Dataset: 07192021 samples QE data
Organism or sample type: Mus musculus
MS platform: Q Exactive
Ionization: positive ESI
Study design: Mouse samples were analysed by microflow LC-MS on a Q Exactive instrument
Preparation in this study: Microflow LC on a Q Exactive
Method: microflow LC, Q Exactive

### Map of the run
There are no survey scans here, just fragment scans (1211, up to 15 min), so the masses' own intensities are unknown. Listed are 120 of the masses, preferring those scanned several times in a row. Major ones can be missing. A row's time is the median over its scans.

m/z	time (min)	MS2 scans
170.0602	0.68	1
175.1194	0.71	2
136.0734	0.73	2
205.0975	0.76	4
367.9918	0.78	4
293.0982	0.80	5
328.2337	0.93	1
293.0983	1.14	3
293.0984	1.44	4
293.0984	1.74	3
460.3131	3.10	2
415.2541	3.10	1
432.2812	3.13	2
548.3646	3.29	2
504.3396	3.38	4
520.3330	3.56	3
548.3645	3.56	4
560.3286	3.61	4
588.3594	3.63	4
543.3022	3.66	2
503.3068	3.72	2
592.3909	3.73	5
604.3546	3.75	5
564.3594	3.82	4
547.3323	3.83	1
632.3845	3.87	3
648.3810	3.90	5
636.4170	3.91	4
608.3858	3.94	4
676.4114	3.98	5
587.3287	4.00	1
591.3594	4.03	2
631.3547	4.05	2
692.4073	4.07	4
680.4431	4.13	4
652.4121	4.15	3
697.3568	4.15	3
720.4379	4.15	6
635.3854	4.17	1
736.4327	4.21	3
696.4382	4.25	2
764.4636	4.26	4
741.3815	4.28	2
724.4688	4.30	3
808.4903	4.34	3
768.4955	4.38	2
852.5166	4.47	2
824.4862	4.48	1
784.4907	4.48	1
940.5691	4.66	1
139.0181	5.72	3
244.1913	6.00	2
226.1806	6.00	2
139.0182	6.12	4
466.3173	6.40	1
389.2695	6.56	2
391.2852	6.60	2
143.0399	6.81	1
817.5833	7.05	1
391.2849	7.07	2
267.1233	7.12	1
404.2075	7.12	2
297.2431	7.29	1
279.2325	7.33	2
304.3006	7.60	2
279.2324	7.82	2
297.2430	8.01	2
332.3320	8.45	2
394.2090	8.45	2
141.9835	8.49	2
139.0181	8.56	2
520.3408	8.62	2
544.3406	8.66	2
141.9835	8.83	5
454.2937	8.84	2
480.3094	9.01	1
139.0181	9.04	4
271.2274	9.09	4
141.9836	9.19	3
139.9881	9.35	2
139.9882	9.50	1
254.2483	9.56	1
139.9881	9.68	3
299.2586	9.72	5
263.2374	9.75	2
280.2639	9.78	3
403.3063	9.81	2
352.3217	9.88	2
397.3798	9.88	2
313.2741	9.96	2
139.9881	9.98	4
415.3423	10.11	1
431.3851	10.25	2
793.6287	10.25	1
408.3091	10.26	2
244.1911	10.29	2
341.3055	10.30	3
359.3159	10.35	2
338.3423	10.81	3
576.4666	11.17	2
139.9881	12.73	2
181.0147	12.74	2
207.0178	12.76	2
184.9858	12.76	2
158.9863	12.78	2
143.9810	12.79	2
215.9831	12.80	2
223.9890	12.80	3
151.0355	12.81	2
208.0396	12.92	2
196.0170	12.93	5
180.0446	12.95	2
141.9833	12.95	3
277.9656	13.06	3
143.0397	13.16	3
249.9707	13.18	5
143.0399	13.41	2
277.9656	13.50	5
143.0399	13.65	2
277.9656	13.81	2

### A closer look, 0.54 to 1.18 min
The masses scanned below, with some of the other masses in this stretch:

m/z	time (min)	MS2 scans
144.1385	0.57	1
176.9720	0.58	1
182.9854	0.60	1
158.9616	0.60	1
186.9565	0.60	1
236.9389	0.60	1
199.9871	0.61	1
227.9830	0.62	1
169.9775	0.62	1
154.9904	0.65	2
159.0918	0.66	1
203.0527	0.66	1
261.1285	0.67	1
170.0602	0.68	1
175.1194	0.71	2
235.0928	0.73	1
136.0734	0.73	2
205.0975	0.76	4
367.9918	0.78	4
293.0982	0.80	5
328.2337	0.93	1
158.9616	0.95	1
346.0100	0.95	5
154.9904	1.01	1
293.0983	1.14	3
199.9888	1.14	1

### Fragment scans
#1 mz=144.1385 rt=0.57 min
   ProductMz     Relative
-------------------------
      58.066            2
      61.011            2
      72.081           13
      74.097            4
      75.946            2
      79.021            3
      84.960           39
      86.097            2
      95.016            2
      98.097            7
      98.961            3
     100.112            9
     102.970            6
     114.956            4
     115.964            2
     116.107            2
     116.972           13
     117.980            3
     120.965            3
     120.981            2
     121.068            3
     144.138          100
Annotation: Tentative composition C8H18NO+.

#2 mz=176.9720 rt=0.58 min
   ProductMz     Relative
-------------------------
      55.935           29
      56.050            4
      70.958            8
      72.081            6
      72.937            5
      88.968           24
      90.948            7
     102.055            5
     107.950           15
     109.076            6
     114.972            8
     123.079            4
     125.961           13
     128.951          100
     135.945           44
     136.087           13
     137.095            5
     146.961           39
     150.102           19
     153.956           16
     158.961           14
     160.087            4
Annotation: Reads as inorganic or metal-containing ion. (p = 0.80)

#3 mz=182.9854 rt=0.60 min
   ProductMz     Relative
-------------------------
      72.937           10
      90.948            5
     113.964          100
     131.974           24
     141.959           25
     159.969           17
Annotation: Reads as inorganic or metal-containing ion. (p = 0.80)

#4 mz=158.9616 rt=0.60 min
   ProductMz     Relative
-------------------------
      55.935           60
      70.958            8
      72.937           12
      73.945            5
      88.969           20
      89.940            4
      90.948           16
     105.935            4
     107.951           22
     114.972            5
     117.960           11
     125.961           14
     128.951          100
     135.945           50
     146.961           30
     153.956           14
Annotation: Reads as salt cluster ion. (p = 0.80)

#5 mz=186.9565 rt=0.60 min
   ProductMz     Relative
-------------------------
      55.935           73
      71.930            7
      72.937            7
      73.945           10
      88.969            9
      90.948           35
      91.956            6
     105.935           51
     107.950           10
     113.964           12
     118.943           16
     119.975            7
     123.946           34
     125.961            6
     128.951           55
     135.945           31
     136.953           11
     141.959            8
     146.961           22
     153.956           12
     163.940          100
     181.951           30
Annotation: Reads as inorganic or metal-containing ion. (p = 0.80)

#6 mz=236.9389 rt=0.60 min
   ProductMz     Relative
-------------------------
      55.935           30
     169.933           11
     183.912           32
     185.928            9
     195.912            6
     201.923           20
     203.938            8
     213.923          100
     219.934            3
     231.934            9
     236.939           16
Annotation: Reads as inorganic or metal-containing ion. (p = 0.80)

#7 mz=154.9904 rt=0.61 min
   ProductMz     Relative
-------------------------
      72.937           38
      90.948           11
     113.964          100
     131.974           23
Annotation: Reads as inorganic or metal-containing ion. (p = 0.80)

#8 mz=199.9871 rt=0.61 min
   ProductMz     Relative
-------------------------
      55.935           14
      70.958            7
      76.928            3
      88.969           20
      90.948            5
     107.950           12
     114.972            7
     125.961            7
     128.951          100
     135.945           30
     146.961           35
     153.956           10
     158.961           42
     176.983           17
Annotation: Reads as inorganic or metal-containing ion. (p = 0.80)

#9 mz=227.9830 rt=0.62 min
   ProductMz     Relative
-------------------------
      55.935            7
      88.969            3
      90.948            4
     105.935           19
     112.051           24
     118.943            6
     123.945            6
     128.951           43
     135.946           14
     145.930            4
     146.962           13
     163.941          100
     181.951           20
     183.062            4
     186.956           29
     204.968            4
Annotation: Reads as inorganic or metal-containing ion. (p = 0.80)

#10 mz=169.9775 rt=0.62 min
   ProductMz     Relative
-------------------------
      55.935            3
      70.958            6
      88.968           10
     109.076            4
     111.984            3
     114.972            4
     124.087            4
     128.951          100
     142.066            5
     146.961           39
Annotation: Reads as inorganic or metal-containing ion. (p = 0.80)

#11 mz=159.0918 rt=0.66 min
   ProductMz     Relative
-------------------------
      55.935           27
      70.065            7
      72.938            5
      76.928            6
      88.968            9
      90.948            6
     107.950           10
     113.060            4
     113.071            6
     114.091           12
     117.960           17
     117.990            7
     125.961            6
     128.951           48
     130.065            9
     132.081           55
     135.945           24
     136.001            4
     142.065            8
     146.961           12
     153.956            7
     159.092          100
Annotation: Tentative composition C10H11N2+. A better scan would help confirm this.

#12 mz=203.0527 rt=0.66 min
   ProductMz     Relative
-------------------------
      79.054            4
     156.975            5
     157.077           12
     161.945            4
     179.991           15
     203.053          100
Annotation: Tentative composition C6H12NaO6+. Another ion of the same compound would help confirm this.

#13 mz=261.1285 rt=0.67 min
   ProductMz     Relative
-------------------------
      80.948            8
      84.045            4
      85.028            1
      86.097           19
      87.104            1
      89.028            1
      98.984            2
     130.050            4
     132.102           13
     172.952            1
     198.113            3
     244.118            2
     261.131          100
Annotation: No confident match or formula.

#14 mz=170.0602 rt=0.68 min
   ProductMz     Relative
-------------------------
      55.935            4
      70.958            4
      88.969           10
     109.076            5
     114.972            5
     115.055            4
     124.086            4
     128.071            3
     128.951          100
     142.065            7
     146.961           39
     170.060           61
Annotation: Ion formula C11H8NO+; adduct and structure open. A better scan would help confirm this. Much of the strong signal is not assigned to this ion.

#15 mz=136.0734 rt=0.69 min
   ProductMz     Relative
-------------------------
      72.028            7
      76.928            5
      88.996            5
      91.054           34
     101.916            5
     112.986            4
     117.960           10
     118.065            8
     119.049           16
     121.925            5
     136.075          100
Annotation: No annotation.

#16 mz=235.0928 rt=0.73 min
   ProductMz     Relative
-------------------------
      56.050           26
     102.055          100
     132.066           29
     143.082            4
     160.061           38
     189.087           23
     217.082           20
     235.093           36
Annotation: Likely Ethylenediaminetriacetic acid, O=C(O)CNCCN(CC(=O)O)CC(=O)O (C8H14N2O6, [M+H]+). (p = 0.71). Class: Carboxylic acids and derivatives.
Assigned peaks:
  m/z 235.093 C8H15N2O6+ precursor
  m/z 217.082 C8H13N2O5+
  m/z 189.087 C7H13N2O4+
  m/z 160.061 C6H10NO4+ (*CCN(CC(=O)O)CC(=O)O)
  m/z 132.066 C5H10NO3+
  m/z 102.055 C4H8NO2+ (*CCNCC(=O)O)
  m/z 56.050 C3H6N+
Ranked candidates for C8H14N2O6 [M+H]+:
  Ethylenediaminetriacetic acid, O=C(O)CNCCN(CC(=O)O)CC(=O)O, p=71%
  none of these, p=29%

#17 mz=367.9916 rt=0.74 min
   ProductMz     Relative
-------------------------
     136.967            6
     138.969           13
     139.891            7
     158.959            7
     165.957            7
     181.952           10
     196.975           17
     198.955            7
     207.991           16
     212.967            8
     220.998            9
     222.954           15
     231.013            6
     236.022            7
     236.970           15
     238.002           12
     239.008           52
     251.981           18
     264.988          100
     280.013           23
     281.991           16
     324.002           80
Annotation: Reads as metal adduct ion. (p = 0.78)

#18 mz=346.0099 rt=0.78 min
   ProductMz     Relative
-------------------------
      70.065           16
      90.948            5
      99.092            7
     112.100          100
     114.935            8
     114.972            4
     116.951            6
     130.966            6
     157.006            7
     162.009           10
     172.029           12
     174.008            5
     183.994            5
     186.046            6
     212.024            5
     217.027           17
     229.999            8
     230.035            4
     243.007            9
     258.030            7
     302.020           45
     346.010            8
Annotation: Reads as iron adduct ion (FeC10H14N2O8+). A better scan would help confirm this. (p = 0.70)

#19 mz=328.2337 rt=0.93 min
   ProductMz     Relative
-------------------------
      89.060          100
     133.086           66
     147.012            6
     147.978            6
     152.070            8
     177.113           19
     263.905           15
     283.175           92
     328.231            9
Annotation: [M+NH4]+ of C14H30O7; best candidate, uncertain: CCOCCOCCOCCOCCOCCOCCO. (p = 0.62). Class: Organooxygen compounds.
Assigned peaks:
  m/z 328.231 C14H34NO7+ precursor
  m/z 283.175 C12H27O7+
  m/z 177.113 C8H17O4+
  m/z 152.070 C8H10NO2+
  m/z 133.086 C6H13O3+
  m/z 89.060 C4H9O2+
Ranked candidates for C14H30O7 [M+NH4]+:
  CCOCCOCCOCCOCCOCCOCCO, p=62%
  none of these, p=38%

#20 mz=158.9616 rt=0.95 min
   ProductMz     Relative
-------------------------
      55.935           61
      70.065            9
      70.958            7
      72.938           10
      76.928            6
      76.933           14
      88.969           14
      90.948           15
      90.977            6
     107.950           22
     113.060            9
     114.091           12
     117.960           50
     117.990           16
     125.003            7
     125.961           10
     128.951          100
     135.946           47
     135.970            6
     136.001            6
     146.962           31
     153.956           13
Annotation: Reads as salt cluster ion. (p = 0.80)

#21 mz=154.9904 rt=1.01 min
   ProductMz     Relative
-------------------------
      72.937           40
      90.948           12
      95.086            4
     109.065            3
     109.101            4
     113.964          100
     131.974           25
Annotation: Reads as inorganic or metal-containing ion. (p = 0.80)

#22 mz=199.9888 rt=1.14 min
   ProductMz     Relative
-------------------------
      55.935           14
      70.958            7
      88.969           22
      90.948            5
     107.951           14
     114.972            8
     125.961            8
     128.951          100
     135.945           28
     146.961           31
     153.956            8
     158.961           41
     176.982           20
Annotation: Reads as inorganic or metal-containing ion. (p = 0.80)

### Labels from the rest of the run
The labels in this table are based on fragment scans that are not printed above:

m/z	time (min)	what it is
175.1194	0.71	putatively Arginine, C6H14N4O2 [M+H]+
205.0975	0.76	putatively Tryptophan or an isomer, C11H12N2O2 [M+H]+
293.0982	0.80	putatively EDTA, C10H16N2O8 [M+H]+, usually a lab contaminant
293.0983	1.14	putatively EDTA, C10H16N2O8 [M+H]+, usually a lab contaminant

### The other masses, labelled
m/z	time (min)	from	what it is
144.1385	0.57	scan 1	tentatively C8H18NO+
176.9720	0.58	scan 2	probably an inorganic or metal-containing ion
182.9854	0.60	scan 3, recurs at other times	probably an inorganic or metal-containing ion (perhaps background, or a peak's tail)
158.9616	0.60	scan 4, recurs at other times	probably a salt cluster ion (perhaps background, or a peak's tail)
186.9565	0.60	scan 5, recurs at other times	probably an inorganic or metal-containing ion (perhaps background, or a peak's tail)
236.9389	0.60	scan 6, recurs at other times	probably an inorganic or metal-containing ion (perhaps background, or a peak's tail)
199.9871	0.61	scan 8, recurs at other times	probably an inorganic or metal-containing ion (perhaps background, or a peak's tail)
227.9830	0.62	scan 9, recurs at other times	probably an inorganic or metal-containing ion (perhaps background, or a peak's tail)
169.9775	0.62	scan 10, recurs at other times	probably an inorganic or metal-containing ion (perhaps background, or a peak's tail)
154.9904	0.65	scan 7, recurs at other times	probably an inorganic or metal-containing ion (perhaps background, or a peak's tail)
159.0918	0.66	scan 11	tentatively C10H11N2+
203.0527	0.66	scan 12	tentatively C6H12NaO6+
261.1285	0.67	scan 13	not assigned
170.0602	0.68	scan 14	probably C11H8NO+ (the spectrum may be mixed)
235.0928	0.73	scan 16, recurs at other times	likely Ethylenediaminetriacetic acid, C8H14N2O6 [M+H]+ (perhaps background, or a peak's tail)
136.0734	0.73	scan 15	not assigned
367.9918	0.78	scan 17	probably a metal adduct ion
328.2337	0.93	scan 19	tentatively CCOCCOCCOCCOCCOCCOCCO, C14H30O7 [M+NH4]+, usually a lab contaminant
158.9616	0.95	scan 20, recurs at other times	probably a salt cluster ion (perhaps background, or a peak's tail)
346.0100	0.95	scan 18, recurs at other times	probably an iron adduct ion (perhaps background, or a peak's tail)
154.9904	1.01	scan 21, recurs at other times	probably an inorganic or metal-containing ion (perhaps background, or a peak's tail)
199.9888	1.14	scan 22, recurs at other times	probably an inorganic or metal-containing ion (perhaps background, or a peak's tail)